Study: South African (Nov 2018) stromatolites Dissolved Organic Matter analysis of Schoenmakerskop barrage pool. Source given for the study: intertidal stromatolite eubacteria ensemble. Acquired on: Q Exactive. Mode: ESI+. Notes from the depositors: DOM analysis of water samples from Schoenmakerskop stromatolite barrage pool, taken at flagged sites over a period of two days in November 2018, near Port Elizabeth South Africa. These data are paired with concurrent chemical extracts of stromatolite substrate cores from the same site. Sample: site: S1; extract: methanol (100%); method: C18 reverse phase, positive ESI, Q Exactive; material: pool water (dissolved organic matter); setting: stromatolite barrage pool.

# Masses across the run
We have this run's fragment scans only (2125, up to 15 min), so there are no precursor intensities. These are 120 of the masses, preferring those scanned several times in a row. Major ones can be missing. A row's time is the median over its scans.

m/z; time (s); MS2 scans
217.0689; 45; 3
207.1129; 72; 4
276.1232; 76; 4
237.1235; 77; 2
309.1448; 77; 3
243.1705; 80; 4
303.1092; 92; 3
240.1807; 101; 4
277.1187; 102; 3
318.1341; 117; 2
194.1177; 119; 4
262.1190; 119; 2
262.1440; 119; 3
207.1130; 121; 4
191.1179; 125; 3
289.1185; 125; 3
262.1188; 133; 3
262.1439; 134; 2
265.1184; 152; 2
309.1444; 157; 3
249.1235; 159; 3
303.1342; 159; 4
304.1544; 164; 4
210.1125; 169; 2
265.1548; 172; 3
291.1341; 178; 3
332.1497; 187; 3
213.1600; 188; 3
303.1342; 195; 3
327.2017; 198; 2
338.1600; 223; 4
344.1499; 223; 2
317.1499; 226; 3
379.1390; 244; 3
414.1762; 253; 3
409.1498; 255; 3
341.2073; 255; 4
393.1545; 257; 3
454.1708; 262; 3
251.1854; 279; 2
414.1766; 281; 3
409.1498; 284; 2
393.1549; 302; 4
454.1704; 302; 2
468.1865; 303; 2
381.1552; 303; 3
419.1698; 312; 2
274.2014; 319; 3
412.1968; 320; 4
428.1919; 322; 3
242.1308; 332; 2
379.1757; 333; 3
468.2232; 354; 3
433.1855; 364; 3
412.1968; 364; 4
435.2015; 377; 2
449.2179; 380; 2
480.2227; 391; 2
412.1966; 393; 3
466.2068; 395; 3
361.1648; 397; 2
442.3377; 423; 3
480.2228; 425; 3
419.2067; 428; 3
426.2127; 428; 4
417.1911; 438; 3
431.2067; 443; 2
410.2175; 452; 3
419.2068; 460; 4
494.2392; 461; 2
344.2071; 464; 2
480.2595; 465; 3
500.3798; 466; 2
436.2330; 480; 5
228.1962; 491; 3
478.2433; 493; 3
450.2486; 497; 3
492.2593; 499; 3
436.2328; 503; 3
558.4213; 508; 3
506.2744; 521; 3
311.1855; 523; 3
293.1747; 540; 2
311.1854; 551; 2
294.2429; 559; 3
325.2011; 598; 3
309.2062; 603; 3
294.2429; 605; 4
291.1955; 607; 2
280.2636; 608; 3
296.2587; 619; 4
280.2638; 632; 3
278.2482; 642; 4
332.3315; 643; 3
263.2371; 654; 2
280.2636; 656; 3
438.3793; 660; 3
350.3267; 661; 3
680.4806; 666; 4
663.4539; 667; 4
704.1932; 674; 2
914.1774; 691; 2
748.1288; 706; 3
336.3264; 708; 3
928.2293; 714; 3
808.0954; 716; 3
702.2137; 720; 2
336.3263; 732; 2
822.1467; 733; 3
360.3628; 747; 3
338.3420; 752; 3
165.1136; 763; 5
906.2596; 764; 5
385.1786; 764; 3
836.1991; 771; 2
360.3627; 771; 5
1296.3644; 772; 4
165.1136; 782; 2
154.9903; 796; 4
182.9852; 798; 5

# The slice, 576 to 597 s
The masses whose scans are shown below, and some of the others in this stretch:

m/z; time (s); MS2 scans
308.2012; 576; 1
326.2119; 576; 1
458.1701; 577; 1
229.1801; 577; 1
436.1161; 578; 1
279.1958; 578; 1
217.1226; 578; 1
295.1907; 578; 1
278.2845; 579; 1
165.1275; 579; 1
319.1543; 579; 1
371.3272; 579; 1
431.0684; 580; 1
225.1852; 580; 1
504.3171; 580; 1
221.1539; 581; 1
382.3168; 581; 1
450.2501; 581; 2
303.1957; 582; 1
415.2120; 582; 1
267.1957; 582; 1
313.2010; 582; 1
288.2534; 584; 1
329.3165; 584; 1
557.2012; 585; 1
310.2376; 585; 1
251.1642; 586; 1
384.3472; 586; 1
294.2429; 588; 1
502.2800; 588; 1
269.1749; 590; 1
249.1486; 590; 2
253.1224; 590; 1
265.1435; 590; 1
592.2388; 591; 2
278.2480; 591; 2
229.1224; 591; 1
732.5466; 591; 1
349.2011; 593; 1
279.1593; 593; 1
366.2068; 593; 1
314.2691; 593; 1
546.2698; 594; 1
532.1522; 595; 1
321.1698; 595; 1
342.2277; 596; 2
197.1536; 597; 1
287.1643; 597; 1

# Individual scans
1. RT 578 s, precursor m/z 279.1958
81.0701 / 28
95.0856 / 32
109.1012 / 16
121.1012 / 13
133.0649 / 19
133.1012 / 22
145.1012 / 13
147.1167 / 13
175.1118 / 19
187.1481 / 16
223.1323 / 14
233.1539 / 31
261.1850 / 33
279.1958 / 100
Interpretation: Composition C17H27O3+; not identified further.
Annotated peaks: 81.0701: C6H9+; 95.0856: C7H11+; 109.1012: C8H13+; 121.1012: C9H13+; 133.0649: C9H9O+; 133.1012: C10H13+; 145.1012: C11H13+; 147.1167: C11H15+; 175.1118: C12H15O+; 187.1481: C14H19+; 223.1323: C13H19O3+; 233.1539: C15H21O2+; 261.1850: C17H25O2+; 279.1958: precursor

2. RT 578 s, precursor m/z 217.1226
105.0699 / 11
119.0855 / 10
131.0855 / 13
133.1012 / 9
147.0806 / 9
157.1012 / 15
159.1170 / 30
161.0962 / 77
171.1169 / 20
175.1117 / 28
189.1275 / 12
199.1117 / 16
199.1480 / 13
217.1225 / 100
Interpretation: Composition C14H17O2+; not identified further.
Annotated peaks: 105.0699: C8H9+; 119.0855: C9H11+; 131.0855: C10H11+; 133.1012: C10H13+; 147.0806: C10H11O+; 157.1012: C12H13+; 159.1170: C12H15+; 161.0962: C11H13O+; 171.1169: C13H15+; 175.1117: C12H15O+; 189.1275: C13H17O+; 199.1117: C14H15O+; 217.1225: precursor

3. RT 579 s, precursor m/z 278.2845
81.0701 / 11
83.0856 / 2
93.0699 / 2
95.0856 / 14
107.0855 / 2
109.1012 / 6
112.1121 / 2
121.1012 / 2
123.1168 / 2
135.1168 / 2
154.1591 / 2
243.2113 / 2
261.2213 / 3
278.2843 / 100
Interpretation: C19H36N+; most likely C19H35N as [M+H]+. No structure assigned.
Annotated peaks: 81.0701: C6H9+; 83.0856: C6H11+; 93.0699: C7H9+; 95.0856: C7H11+; 107.0855: C8H11+; 109.1012: C8H13+; 112.1121: C7H14N+; 121.1012: C9H13+; 123.1168: C9H15+; 135.1168: C10H15+; 154.1591: C10H20N+; 278.2843: precursor

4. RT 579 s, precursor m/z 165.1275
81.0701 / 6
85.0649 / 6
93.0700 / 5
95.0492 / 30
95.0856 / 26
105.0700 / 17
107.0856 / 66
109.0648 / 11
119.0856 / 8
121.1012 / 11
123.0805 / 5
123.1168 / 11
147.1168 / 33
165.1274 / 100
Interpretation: Composition C11H17O+; not identified further.
Annotated peaks: 81.0701: C6H9+; 85.0649: C5H9O+; 93.0700: C7H9+; 95.0492: C6H7O+; 95.0856: C7H11+; 105.0700: C8H9+; 107.0856: C8H11+; 109.0648: C7H9O+; 119.0856: C9H11+; 121.1012: C9H13+; 123.0805: C8H11O+; 123.1168: C9H15+; 147.1168: C11H15+; 165.1274: precursor

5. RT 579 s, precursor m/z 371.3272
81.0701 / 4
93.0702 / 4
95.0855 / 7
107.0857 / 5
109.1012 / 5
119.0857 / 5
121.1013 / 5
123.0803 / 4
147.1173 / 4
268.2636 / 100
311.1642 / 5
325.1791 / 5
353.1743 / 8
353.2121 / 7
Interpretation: Composition C21H43N2O3+; not identified further.
Annotated peaks: 81.0701: C6H9+; 93.0702: C7H9+; 95.0855: C7H11+; 107.0857: C8H11+; 109.1012: C8H13+; 119.0857: C9H11+; 121.1013: C9H13+; 123.0803: C8H11O+; 147.1173: C11H15+; 268.2636: C17H34NO+

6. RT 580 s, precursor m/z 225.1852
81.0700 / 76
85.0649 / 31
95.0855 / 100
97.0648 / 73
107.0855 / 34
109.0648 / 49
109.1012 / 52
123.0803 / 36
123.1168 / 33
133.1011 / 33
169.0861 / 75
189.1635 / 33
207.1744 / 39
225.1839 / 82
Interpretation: Composition C14H25O2+; not identified further.
Annotated peaks: 81.0700: C6H9+; 85.0649: C5H9O+; 95.0855: C7H11+; 97.0648: C6H9O+; 107.0855: C8H11+; 109.0648: C7H9O+; 109.1012: C8H13+; 123.0803: C8H11O+; 123.1168: C9H15+; 189.1635: C14H21+; 207.1744: C14H23O+; 225.1839: precursor

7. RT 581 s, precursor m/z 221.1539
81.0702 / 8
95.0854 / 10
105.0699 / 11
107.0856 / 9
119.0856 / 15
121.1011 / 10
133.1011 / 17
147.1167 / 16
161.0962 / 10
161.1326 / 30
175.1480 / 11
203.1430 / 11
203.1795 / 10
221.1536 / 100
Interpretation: Composition C14H21O2+; not identified further.
Annotated peaks: 81.0702: C6H9+; 95.0854: C7H11+; 105.0699: C8H9+; 107.0856: C8H11+; 119.0856: C9H11+; 121.1011: C9H13+; 133.1011: C10H13+; 147.1167: C11H15+; 161.0962: C11H13O+; 161.1326: C12H17+; 175.1480: C13H19+; 203.1430: C14H19O+; 221.1536: precursor

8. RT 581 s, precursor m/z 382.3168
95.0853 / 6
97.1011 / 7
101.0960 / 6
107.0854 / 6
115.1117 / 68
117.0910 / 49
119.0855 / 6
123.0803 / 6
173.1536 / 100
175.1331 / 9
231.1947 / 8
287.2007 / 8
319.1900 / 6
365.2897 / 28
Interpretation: C19H44NO6+; most likely C19H40O6 as [M+NH4]+. No structure assigned. Likely class: Organooxygen compounds.
Annotated peaks: 95.0853: C7H11+; 97.1011: C7H13+; 101.0960: C6H13O+; 107.0854: C8H11+; 115.1117: C7H15O+; 117.0910: C6H13O2+; 119.0855: C9H11+; 123.0803: C8H11O+; 173.1536: C10H21O2+; 175.1331: C9H19O3+; 365.2897: C19H41O6+

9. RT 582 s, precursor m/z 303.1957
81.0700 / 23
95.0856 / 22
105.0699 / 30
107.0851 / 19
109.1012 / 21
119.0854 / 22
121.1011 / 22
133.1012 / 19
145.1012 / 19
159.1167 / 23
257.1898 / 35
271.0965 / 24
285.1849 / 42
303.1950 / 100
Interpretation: Composition C19H27O3+; not identified further.
Annotated peaks: 81.0700: C6H9+; 95.0856: C7H11+; 105.0699: C8H9+; 107.0851: C8H11+; 109.1012: C8H13+; 119.0854: C9H11+; 121.1011: C9H13+; 133.1012: C10H13+; 145.1012: C11H13+; 159.1167: C12H15+; 257.1898: C18H25O+; 285.1849: C19H25O2+; 303.1950: precursor

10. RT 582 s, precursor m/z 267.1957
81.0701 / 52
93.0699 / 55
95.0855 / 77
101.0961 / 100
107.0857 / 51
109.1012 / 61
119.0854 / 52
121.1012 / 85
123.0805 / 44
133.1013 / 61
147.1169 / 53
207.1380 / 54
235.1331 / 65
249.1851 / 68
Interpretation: Composition C16H27O3+; not identified further.
Annotated peaks: 81.0701: C6H9+; 93.0699: C7H9+; 95.0855: C7H11+; 101.0961: C6H13O+; 107.0857: C8H11+; 109.1012: C8H13+; 119.0854: C9H11+; 121.1012: C9H13+; 123.0805: C8H11O+; 133.1013: C10H13+; 147.1169: C11H15+; 207.1380: C13H19O2+; 249.1851: C16H25O2+

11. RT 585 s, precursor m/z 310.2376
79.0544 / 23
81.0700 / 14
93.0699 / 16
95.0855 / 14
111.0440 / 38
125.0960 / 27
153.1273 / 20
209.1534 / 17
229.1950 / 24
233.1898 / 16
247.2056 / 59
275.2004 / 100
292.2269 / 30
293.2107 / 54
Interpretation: Composition C18H32NO3+; not identified further.
Annotated peaks: 79.0544: C6H7+; 81.0700: C6H9+; 93.0699: C7H9+; 95.0855: C7H11+; 111.0440: C6H7O2+; 125.0960: C8H13O+; 153.1273: C10H17O+; 209.1534: C13H21O2+; 229.1950: C17H25+; 233.1898: C16H25O+; 247.2056: C17H27O+; 275.2004: C18H27O2+; 292.2269: C18H30NO2+; 293.2107: C18H29O3+

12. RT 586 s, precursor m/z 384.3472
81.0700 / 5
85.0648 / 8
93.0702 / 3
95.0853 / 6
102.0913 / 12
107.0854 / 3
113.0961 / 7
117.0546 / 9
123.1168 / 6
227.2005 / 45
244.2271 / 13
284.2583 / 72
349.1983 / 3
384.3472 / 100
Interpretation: C23H46NO3+; most likely C23H45NO3 as [M+H]+. No structure assigned. Likely class: Fatty Acyls.
Annotated peaks: 81.0700: C6H9+; 85.0648: C5H9O+; 93.0702: C7H9+; 95.0853: C7H11+; 102.0913: C5H12NO+; 107.0854: C8H11+; 113.0961: C7H13O+; 117.0546: C5H9O3+; 123.1168: C9H15+; 227.2005: C14H27O2+; 244.2271: C14H30NO2+; 284.2583: C17H34NO2+; 384.3472: precursor
Candidates for C23H45NO3 [M+H]+, with the chance of each: CCCCCCCCCCCC(=O)OCCN1C(C)(C)CC(O)CC1(C)C (in silico): 20%; something else: 80%

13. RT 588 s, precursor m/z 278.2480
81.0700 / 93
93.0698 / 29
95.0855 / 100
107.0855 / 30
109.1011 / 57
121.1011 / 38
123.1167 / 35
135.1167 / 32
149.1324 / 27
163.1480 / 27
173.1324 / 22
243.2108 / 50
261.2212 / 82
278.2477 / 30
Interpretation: Composition C18H32NO+; not identified further.
Annotated peaks: 81.0700: C6H9+; 93.0698: C7H9+; 95.0855: C7H11+; 107.0855: C8H11+; 109.1011: C8H13+; 121.1011: C9H13+; 123.1167: C9H15+; 135.1167: C10H15+; 149.1324: C11H17+; 163.1480: C12H19+; 243.2108: C18H27+; 261.2212: C18H29O+; 278.2477: precursor

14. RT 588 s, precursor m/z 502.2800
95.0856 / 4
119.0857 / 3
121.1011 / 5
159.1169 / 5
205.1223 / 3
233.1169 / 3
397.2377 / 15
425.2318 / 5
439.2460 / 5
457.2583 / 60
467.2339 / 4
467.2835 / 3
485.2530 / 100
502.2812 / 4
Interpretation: C28H40NO7+; most likely C28H36O7 as [M+NH4]+. No structure assigned.
Annotated peaks: 121.1011: C9H13+; 159.1169: C12H15+; 397.2377: C25H33O4+; 425.2318: C26H33O5+; 457.2583: C27H37O6+; 485.2530: C28H37O7+; 502.2812: precursor

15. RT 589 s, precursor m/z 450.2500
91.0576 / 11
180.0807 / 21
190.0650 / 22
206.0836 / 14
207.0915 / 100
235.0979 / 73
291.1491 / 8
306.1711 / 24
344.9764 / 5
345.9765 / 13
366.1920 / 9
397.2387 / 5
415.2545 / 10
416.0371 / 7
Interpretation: [M+H]+ of C25H31N5O3; best candidate, uncertain: CCCCC(=O)N(Cc1ccc(-c2ccccc2-c2nn[nH]n2)cc1)C(C(=O)OC)C(C)C. Likely class: Carboxylic acids and derivatives.
Annotated peaks: 180.0807: C13H10N+; 190.0650: C14H8N+; 206.0836: C14H10N2+•; 207.0915: C14H11N2+; 235.0979: C14H11N4+; 291.1491: C19H19N2O+; 306.1711: C18H20N5+; 366.1920: C20H24N5O2+
Candidates for C25H31N5O3 [M+H]+, with the chance of each: CCCCC(=O)N(Cc1ccc(-c2ccccc2-c2nn[nH]n2)cc1)C(C(=O)OC)C(C)C: 56%; CCCCC(=O)N(Cc1ccc(-c2ccccc2-c2nn[nH]n2)cc1)C(CCC)C(=O)OC: 4%; something else: 40%

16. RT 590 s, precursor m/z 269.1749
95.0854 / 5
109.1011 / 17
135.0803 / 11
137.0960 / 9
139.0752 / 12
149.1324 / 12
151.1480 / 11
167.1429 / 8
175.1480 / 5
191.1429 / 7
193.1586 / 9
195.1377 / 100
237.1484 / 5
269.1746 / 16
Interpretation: C15H25O4+; most likely C15H24O4 as [M+H]+. No structure assigned.
Annotated peaks: 95.0854: C7H11+; 109.1011: C8H13+; 135.0803: C9H11O+; 137.0960: C9H13O+; 139.0752: C8H11O2+; 149.1324: C11H17+; 151.1480: C11H19+; 167.1429: C11H19O+; 175.1480: C13H19+; 191.1429: C13H19O+; 193.1586: C13H21O+; 195.1377: C12H19O2+; 237.1484: C14H21O3+; 269.1746: precursor

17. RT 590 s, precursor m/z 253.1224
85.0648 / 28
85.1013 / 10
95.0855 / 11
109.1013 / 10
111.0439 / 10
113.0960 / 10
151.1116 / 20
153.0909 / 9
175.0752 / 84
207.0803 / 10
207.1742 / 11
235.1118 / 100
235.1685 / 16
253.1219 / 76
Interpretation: C17H17O2+; most likely C17H16O2 as [M+H]+. No structure assigned.
Annotated peaks: 85.0648: C5H9O+; 95.0855: C7H11+; 111.0439: C6H7O2+; 153.0909: C9H13O2+; 175.0752: C11H11O2+; 207.0803: C15H11O+; 235.1118: C17H15O+; 253.1219: precursor

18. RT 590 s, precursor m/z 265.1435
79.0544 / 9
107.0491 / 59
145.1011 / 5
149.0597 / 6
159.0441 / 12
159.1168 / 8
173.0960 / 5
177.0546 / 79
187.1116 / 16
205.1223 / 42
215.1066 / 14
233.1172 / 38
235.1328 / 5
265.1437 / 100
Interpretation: Composition C15H21O4+; not identified further.
Annotated peaks: 79.0544: C6H7+; 107.0491: C7H7O+; 145.1011: C11H13+; 149.0597: C9H9O2+; 159.1168: C12H15+; 173.0960: C12H13O+; 177.0546: C10H9O3+; 187.1116: C13H15O+; 205.1223: C13H17O2+; 215.1066: C14H15O2+; 233.1172: C14H17O3+; 235.1328: C14H19O3+; 265.1437: precursor

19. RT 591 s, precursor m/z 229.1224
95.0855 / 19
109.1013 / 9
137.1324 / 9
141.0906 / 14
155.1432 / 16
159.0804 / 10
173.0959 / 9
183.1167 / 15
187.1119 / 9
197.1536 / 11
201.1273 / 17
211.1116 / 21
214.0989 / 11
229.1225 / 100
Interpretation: Composition C15H17O2+; not identified further.
Annotated peaks: 95.0855: C7H11+; 109.1013: C8H13+; 141.0906: C8H13O2+; 159.0804: C11H11O+; 173.0959: C12H13O+; 183.1167: C14H15+; 187.1119: C13H15O+; 201.1273: C14H17O+; 211.1116: C15H15O+; 214.0989: C14H14O2+•; 229.1225: precursor

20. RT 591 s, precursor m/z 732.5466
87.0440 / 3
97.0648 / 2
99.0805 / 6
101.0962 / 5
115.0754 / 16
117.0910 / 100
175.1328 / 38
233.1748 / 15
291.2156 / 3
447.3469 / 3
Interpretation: [M+NH4]+ of C36H74O13, probably PPG (12), CC(O)COC(C)COC(C)COC(C)COC(C)COC(C)COC(C)COC(C)COC(C)COC(C)COC(C)COC(C)CO. Likely class: Organooxygen compounds.
Annotated peaks: 99.0805: C6H11O+; 101.0962: C6H13O+; 115.0754: C6H11O2+; 117.0910: C6H13O2+; 175.1328: C9H19O3+; 233.1748: C12H25O4+
Candidates for C36H74O13 [M+NH4]+, with the chance of each: PPG (12), CC(O)COC(C)COC(C)COC(C)COC(C)COC(C)COC(C)COC(C)COC(C)COC(C)COC(C)COC(C)CO: 89%; something else: 11%

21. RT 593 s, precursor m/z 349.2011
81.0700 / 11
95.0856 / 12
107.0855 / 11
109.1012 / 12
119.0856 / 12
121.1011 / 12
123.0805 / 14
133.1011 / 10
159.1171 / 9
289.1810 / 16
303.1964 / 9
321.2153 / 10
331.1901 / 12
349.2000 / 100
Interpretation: C20H29O5+; most likely C20H28O5 as [M+H]+. No structure assigned.
Annotated peaks: 81.0700: C6H9+; 95.0856: C7H11+; 107.0855: C8H11+; 109.1012: C8H13+; 119.0856: C9H11+; 121.1011: C9H13+; 123.0805: C8H11O+; 133.1011: C10H13+; 159.1171: C12H15+; 303.1964: C19H27O3+; 331.1901: C20H27O4+; 349.2000: precursor

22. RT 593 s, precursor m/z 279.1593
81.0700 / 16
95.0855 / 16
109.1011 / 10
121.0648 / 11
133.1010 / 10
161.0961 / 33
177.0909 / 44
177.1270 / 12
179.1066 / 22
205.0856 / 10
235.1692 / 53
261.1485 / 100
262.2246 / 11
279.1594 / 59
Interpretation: Composition C16H23O4+; not identified further.
Annotated peaks: 81.0700: C6H9+; 95.0855: C7H11+; 109.1011: C8H13+; 121.0648: C8H9O+; 133.1010: C10H13+; 161.0961: C11H13O+; 177.0909: C11H13O2+; 177.1270: C12H17O+; 179.1066: C11H15O2+; 205.0856: C12H13O3+; 235.1692: C15H23O2+; 261.1485: C16H21O3+; 279.1594: precursor

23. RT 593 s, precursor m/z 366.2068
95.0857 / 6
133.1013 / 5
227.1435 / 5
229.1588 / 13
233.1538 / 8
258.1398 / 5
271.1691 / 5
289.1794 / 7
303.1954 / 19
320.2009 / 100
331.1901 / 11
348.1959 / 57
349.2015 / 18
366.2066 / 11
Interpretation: Composition C23H28NO3+; not identified further.
Annotated peaks: 95.0857: C7H11+; 133.1013: C10H13+; 227.1435: C16H19O+; 229.1588: C16H21O+; 233.1538: C15H21O2+; 271.1691: C18H23O2+; 289.1794: C18H25O3+; 320.2009: C22H26NO+; 348.1959: C23H26NO2+; 366.2066: precursor

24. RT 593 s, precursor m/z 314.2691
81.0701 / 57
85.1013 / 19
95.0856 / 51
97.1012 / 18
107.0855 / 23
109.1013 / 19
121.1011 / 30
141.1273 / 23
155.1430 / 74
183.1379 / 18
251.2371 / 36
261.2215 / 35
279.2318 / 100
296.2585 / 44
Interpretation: Composition C18H36NO3+; not identified further.
Annotated peaks: 81.0701: C6H9+; 85.1013: C6H13+; 95.0856: C7H11+; 97.1012: C7H13+; 107.0855: C8H11+; 109.1013: C8H13+; 121.1011: C9H13+; 141.1273: C9H17O+; 155.1430: C10H19O+; 183.1379: C11H19O2+; 251.2371: C17H31O+; 261.2215: C18H29O+; 279.2318: C18H31O2+; 296.2585: C18H34NO2+

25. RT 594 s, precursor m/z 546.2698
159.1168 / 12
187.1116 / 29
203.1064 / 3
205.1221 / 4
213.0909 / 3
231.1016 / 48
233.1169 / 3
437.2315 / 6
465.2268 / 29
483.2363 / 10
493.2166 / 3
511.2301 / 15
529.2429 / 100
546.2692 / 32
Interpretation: C29H40NO9+; most likely C29H36O9 as [M+NH4]+. No structure assigned.
Annotated peaks: 159.1168: C12H15+; 187.1116: C13H15O+; 231.1016: C14H15O3+; 437.2315: C27H33O5+; 465.2268: C28H33O6+; 483.2363: C28H35O7+; 529.2429: C29H37O9+; 546.2692: precursor

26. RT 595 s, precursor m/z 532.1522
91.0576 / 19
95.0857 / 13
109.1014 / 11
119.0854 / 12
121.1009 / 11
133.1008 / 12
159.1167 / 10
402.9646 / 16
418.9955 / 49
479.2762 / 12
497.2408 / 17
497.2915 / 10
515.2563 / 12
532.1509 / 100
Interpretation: Low-mass fragments fit 159.1167 C12H15+, 133.1008 C10H13+, 121.1009 C9H13+, 119.0854 C9H11+, 109.1014 C8H13+, 95.0857 C7H11+.

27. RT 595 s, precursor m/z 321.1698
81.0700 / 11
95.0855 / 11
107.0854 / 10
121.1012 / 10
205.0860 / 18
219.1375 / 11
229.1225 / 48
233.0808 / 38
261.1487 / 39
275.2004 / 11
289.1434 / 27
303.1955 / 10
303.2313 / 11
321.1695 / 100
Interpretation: C18H25O5+; most likely C18H24O5 as [M+H]+. No structure assigned.
Annotated peaks: 81.0700: C6H9+; 95.0855: C7H11+; 107.0854: C8H11+; 121.1012: C9H13+; 205.0860: C12H13O3+; 219.1375: C14H19O2+; 229.1225: C15H17O2+; 233.0808: C13H13O4+; 261.1487: C16H21O3+; 289.1434: C17H21O4+; 321.1695: precursor

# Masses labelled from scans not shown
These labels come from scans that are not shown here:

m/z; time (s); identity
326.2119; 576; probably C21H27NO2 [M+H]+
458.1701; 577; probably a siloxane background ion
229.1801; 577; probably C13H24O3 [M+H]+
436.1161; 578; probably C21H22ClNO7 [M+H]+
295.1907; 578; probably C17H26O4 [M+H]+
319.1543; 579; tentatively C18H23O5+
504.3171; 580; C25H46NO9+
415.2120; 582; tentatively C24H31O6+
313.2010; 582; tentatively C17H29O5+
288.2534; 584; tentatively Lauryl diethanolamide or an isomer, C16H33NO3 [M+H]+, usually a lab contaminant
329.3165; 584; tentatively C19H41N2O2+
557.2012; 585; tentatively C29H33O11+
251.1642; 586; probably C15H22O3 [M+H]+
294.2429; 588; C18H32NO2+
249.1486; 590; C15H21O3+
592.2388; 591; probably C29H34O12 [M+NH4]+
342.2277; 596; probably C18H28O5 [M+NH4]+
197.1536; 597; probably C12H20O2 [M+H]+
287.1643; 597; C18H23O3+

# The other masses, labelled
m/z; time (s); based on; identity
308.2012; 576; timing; probably [M+H-H2O]+ of the molecule that gives 326.2119 (C21H27NO2)
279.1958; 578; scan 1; C17H27O3+
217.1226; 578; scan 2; C14H17O2+
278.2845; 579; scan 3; probably C19H35N [M+H]+
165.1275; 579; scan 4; C11H17O+
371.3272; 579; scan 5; C21H43N2O3+
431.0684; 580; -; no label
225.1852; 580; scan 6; C14H25O2+
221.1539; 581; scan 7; C14H21O2+
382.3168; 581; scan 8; probably C19H40O6 [M+NH4]+
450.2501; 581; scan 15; tentatively CCCCC(=O)N(Cc1ccc(-c2ccccc2-c2nn[nH]n2)cc1)C(C(=O)OC)C(C)C, C25H31N5O3 [M+H]+
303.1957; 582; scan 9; C19H27O3+
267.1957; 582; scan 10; C16H27O3+
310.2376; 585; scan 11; C18H32NO3+
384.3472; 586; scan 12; probably C23H45NO3 [M+H]+
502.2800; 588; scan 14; probably C28H36O7 [M+NH4]+
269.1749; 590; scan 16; probably C15H24O4 [M+H]+
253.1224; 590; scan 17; probably C17H16O2 [M+H]+
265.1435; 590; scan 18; C15H21O4+
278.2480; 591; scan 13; C18H32NO+
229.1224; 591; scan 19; C15H17O2+
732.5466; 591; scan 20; likely PPG (12), C36H74O13 [M+NH4]+, usually a lab contaminant
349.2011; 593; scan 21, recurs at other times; probably C20H28O5 [M+H]+ (perhaps background, or a peak's tail)
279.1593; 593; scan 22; C16H23O4+
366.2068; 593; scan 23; C23H28NO3+
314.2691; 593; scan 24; C18H36NO3+
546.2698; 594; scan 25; probably C29H36O9 [M+NH4]+
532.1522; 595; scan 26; no label
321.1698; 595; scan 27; probably C18H24O5 [M+H]+

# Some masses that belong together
- At 576 s, 2 masses probably come from one molecule, C21H27NO2: 326.2119 [M+H]+ and 308.2012 [M+H-H2O]+.